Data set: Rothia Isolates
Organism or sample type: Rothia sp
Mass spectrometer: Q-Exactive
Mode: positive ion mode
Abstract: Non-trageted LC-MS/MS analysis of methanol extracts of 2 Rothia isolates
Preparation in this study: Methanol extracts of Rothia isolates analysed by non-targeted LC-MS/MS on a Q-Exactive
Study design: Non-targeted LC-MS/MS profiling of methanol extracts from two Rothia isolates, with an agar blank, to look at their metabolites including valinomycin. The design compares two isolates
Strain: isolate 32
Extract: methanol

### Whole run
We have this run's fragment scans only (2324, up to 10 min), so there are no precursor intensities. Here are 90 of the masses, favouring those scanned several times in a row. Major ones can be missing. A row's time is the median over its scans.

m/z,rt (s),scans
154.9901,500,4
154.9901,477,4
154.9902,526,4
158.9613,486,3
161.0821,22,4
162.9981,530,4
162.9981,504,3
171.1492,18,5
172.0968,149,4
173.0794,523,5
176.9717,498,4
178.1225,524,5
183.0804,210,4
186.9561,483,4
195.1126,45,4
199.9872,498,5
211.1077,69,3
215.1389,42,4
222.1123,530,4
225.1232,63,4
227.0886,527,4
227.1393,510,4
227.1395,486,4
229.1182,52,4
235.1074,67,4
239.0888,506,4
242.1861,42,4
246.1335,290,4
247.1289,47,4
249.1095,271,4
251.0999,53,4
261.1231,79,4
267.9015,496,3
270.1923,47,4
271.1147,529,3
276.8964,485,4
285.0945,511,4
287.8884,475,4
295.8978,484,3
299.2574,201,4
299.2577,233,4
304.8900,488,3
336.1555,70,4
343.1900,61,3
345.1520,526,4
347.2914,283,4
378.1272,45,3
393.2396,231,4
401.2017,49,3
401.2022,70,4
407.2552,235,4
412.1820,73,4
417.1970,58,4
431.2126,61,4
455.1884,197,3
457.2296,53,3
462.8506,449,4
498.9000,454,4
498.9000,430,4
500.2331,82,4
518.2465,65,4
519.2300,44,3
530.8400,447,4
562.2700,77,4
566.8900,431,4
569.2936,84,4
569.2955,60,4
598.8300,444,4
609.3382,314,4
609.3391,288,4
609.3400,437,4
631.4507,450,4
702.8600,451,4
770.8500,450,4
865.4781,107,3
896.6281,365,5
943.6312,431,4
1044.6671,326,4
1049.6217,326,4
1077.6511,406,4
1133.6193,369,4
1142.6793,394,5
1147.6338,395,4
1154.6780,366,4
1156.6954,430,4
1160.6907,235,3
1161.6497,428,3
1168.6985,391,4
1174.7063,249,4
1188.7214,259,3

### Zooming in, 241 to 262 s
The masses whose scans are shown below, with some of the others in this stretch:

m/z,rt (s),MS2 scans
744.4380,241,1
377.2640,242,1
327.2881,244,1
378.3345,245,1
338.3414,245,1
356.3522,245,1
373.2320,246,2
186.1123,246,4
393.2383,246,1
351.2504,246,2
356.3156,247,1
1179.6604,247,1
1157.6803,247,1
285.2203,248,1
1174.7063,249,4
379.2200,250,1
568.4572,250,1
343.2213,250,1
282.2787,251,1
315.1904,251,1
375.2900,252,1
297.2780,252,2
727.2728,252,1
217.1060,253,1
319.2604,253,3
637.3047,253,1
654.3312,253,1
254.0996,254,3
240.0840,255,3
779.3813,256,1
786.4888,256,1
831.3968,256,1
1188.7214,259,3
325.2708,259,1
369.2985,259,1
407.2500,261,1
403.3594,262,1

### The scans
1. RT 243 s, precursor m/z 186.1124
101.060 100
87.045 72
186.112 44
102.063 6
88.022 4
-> Ion formula C9H16NO3+; adduct and structure open. (p = 0.99).
Assigned peaks:
  87.045 C4H7O2+ (loss of C5H9NO)
  101.060 C5H9O2+ (loss of C4H7NO)
  186.112 precursor

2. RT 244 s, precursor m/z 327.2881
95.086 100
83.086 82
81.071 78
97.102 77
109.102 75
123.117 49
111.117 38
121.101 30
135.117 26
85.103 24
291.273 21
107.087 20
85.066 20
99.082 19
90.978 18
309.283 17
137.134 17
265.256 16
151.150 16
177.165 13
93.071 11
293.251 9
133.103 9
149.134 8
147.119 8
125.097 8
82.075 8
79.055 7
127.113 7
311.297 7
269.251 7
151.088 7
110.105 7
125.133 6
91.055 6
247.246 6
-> Ion formula C20H39O3+; adduct and structure open. (p = 0.99).
Assigned peaks:
  81.071 C6H9+
  83.086 C6H11+
  93.071 C7H9+
  95.086 C7H11+
  97.102 C7H13+
  109.102 C8H13+
  111.117 C8H15+
  121.101 C9H13+
  123.117 C9H15+
  125.133 C9H17+
  127.113 C8H15O+
  135.117 C10H15+

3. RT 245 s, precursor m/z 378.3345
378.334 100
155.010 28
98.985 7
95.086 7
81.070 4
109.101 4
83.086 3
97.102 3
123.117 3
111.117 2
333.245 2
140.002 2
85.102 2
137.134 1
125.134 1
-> Ion formula C22H45NNaO2+; adduct and structure open. Another ion of the same compound would help confirm this.

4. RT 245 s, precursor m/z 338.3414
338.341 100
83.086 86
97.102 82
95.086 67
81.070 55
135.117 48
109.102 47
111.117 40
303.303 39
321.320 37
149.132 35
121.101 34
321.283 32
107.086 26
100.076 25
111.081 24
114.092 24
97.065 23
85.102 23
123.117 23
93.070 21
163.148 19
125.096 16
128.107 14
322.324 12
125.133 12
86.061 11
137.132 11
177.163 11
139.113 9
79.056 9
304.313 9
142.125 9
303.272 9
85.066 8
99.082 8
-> Ion formula C22H44NO+; adduct and structure open. (p = 1.00). Class: Fatty Acyls.
Assigned peaks:
  81.070 C6H9+
  83.086 C6H11+
  85.102 C6H13+
  86.061 C4H8NO+
  93.070 C7H9+
  95.086 C7H11+
  97.065 C6H9O+
  97.102 C7H13+
  100.076 C5H10NO+
  107.086 C8H11+
  109.102 C8H13+
  111.081 C7H11O+
  111.117 C8H15+
  114.092 C6H12NO+
  121.101 C9H13+
  123.117 C9H15+
  125.096 C8H13O+
  125.133 C9H17+
  128.107 C7H14NO+
  135.117 C10H15+
  137.132 C10H17+
  149.132 C11H17+
  163.148 C12H19+
  177.163 C13H21+
  303.303 C22H39+ (loss of H2O + NH3)
  338.341 precursor

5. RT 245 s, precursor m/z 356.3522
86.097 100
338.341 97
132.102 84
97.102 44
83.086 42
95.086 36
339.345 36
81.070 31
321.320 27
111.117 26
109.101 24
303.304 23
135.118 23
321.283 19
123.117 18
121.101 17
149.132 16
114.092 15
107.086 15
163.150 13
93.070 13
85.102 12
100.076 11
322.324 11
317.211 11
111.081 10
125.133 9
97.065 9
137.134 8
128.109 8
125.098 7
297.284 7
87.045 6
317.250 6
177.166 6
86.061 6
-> Likely formula C22H45NO2 ([M+H]+, ion C22H46NO2+). (p = 0.71).
Assigned peaks:
  81.070 C6H9+
  83.086 C6H11+
  85.102 C6H13+
  86.097 C5H12N+
  93.070 C7H9+
  95.086 C7H11+
  97.065 C6H9O+
  97.102 C7H13+
  100.076 C5H10NO+
  107.086 C8H11+
  109.101 C8H13+
  111.081 C7H11O+
  111.117 C8H15+
  114.092 C6H12NO+
  121.101 C9H13+
  123.117 C9H15+
  125.133 C9H17+
  132.102 C6H14NO2+
  149.132 C11H17+
  303.304 C22H39+ (loss of 2 H2O + NH3)
  338.341 C22H44NO+ (loss of H2O)

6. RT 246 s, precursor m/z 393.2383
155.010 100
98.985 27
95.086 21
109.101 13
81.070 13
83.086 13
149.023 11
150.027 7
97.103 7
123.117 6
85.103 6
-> Ion formula C19H38O6P+; adduct and structure open. (p = 0.99).
Assigned peaks:
  81.070 C6H9+
  83.086 C6H11+
  95.086 C7H11+
  98.985 H4O4P+
  109.101 C8H13+
  123.117 C9H15+
  149.023 C8H5O3+
  155.010 C3H8O5P+

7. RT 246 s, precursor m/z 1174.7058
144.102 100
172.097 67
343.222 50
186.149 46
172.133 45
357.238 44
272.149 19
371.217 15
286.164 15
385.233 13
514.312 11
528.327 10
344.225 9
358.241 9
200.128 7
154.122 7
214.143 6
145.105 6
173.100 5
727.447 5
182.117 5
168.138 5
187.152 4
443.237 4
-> Fragments with one fitting formula: 172.133 C9H18NO2+, 172.097 C8H14NO3+, 154.122 C9H16NO+, 144.102 C7H14NO2+.

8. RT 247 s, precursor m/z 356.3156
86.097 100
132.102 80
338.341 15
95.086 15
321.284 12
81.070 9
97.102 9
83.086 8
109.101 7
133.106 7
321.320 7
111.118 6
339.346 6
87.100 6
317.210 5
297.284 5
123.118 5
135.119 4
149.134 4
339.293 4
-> Likely formula C21H41NO3 ([M+H]+, ion C21H42NO3+). (p = 0.97).
Assigned peaks:
  81.070 C6H9+
  83.086 C6H11+
  86.097 C5H12N+
  95.086 C7H11+
  97.102 C7H13+
  109.101 C8H13+
  132.102 C6H14NO2+

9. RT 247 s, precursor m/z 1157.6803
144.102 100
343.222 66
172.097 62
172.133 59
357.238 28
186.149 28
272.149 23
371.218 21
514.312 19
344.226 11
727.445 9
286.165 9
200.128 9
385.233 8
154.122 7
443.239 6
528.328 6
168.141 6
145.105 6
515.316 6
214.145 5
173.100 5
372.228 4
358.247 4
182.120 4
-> Fragments with one fitting formula: 172.133 C9H18NO2+, 172.097 C8H14NO3+, 154.122 C9H16NO+, 144.102 C7H14NO2+.

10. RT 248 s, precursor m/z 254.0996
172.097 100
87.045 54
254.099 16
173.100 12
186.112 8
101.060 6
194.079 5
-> Tentatively 2-[acetyl(2-acetyloxyethyl)amino]ethyl acetate, CC(=O)OCCN(CCOC(C)=O)C(C)=O (C10H17NO5, [M+Na]+). (p = 0.65).
Possible structures for C10H17NO5 [M+Na]+ (probability):
  2-[acetyl(2-acetyloxyethyl)amino]ethyl acetate, CC(=O)OCCN(CCOC(C)=O)C(C)=O (0.65)
  not listed (0.35)
Assigned peaks:
  87.045 C4H7O2+ (loss of C6H10NNaO3)
  101.060 C5H9O2+ (loss of C5H8NNaO3)
  172.097 C8H14NO3+ (loss of C2H3NaO2)
  186.112 C9H16NO3+ (loss of CHNaO2)
  194.079 C8H13NNaO3+ (loss of C2H4O2)
  254.099 precursor

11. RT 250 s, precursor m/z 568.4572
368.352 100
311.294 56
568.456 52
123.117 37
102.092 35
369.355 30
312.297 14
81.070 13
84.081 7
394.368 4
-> Likely formula C33H61NO6 ([M+H]+, ion C33H62NO6+). (p = 0.96). Class: Fatty Acyls.
Possible structures for C33H61NO6 [M+H]+ (probability):
  CCCCCCCCCCCCCCCCCC(=O)OCCN1C(C)(C)CC(OC(=O)CCC(=O)O)CC1(C)C (in silico) (0.22)
  not listed (0.78)
Assigned peaks:
  81.070 C6H9+
  84.081 C5H10N+
  102.092 C5H12NO+
  123.117 C9H15+
  311.294 C20H39O2+
  368.352 C23H46NO2+
  394.368 C25H48NO2+ (loss of C8H14O4)
  568.456 precursor

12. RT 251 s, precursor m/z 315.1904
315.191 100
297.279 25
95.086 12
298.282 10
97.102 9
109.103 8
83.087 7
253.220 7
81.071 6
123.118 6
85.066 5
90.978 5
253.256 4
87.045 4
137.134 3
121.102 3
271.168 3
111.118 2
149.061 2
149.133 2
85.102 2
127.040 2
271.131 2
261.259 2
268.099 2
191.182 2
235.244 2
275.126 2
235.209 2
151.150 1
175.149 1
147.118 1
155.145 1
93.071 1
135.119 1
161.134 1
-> Fragments with one fitting formula: 97.102 C7H13+, 95.086 C7H11+.

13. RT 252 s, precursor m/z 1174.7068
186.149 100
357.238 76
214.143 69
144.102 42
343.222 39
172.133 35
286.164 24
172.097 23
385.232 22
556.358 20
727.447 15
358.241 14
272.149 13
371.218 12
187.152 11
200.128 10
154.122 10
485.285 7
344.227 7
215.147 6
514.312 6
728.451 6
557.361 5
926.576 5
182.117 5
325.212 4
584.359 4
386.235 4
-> Fragments with one fitting formula: 172.133 C9H18NO2+, 172.097 C8H14NO3+, 154.122 C9H16NO+, 144.102 C7H14NO2+.

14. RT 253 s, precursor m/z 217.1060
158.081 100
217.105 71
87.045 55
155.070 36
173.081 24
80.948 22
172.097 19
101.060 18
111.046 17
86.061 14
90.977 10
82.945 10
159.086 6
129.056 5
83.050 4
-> Fragments with one fitting formula: 173.081 C8H13O4+, 172.097 C8H14NO3+, 158.081 C7H12NO3+, 155.070 C8H11O3+, 101.060 C5H9O2+, 87.045 C4H7O2+, 86.061 C4H8NO+.

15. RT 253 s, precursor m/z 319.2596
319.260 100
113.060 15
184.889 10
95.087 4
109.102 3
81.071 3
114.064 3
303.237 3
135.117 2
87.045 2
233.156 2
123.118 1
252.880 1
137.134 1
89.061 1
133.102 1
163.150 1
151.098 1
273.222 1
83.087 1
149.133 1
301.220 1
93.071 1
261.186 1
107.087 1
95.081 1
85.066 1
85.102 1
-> Tentative composition C19H36NaO2+.

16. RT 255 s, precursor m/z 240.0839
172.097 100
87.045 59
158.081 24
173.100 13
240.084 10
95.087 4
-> Ranked ion formulas (unconfirmed): C9H15NNaO5+, score 0.13. Fragments with one fitting formula: 172.097 C8H14NO3+, 158.081 C7H12NO3+, 87.045 C4H7O2+.

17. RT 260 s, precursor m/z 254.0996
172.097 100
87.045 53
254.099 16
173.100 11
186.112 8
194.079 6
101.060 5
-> Tentatively 2-[acetyl(2-acetyloxyethyl)amino]ethyl acetate, CC(=O)OCCN(CCOC(C)=O)C(C)=O (C10H17NO5, [M+Na]+). (p = 0.65).
Possible structures for C10H17NO5 [M+Na]+ (probability):
  2-[acetyl(2-acetyloxyethyl)amino]ethyl acetate, CC(=O)OCCN(CCOC(C)=O)C(C)=O (0.65)
  not listed (0.35)
Assigned peaks:
  87.045 C4H7O2+ (loss of C6H10NNaO3)
  101.060 C5H9O2+ (loss of C5H8NNaO3)
  172.097 C8H14NO3+ (loss of C2H3NaO2)
  186.112 C9H16NO3+ (loss of CHNaO2)
  194.079 C8H13NNaO3+ (loss of C2H4O2)
  254.099 precursor

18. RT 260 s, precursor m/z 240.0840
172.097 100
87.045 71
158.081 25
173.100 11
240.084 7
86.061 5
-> Ranked ion formulas (unconfirmed): C9H15NNaO5+, score 0.24. Fragments with one fitting formula: 172.097 C8H14NO3+, 158.081 C7H12NO3+, 87.045 C4H7O2+.

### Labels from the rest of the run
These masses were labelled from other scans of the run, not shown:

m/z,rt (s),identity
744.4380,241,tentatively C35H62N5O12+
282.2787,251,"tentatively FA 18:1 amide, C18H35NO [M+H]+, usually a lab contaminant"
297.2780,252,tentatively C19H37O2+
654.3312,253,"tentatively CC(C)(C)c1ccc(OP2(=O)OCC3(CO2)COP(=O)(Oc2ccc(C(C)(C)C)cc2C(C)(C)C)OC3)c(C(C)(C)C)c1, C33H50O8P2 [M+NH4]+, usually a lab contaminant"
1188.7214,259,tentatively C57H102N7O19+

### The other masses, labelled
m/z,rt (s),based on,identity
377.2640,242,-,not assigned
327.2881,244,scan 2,C20H39O3+
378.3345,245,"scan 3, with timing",probably [M+Na]+ of the molecule that gives 356.3522 (C22H45NO2)
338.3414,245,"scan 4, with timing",probably [M+H-H2O]+ of the molecule that gives 356.3522 (C22H45NO2)
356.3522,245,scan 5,probably C22H45NO2 [M+H]+
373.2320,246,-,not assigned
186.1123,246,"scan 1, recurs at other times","C9H16NO3+ (perhaps background, or a peak's tail)"
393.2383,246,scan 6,C19H38O6P+
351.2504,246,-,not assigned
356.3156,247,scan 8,probably C21H41NO3 [M+H]+
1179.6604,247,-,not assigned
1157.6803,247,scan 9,not assigned
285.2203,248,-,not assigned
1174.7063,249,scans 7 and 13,not assigned
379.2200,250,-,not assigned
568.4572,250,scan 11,probably C33H61NO6 [M+H]+
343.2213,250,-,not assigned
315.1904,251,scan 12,not assigned
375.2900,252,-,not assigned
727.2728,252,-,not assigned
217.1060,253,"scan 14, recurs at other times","not assigned (perhaps background, or a peak's tail)"
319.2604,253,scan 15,tentatively C19H36NaO2+
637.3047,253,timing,"probably [M+H]+ of the molecule that gives 654.3312 (C33H50O8P2), usually a lab contaminant"
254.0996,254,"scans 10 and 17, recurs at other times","tentatively 2-[acetyl(2-acetyloxyethyl)amino]ethyl acetate, C10H17NO5 [M+Na]+, usually a lab contaminant (perhaps background, or a peak's tail)"
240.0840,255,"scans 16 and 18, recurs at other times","not assigned (perhaps background, or a peak's tail)"
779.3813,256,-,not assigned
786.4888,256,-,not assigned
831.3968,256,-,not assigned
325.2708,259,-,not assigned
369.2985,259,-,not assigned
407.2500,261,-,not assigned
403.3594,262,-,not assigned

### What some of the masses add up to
- At 245 s, 3 masses probably come from one molecule, C22H45NO2: 356.3522 [M+H]+, 378.3345 [M+Na]+ and 338.3414 [M+H-H2O]+.
- At 253 s, 2 masses probably come from one molecule, tentatively CC(C)(C)c1ccc(OP2(=O)OCC3(CO2)COP(=O)(Oc2ccc(C(C)(C)C)cc2C(C)(C)C)OC3)c(C(C)(C)C)c1 (C33H50O8P2), usually a lab contaminant: 654.3312 [M+NH4]+ and 637.3047 [M+H]+.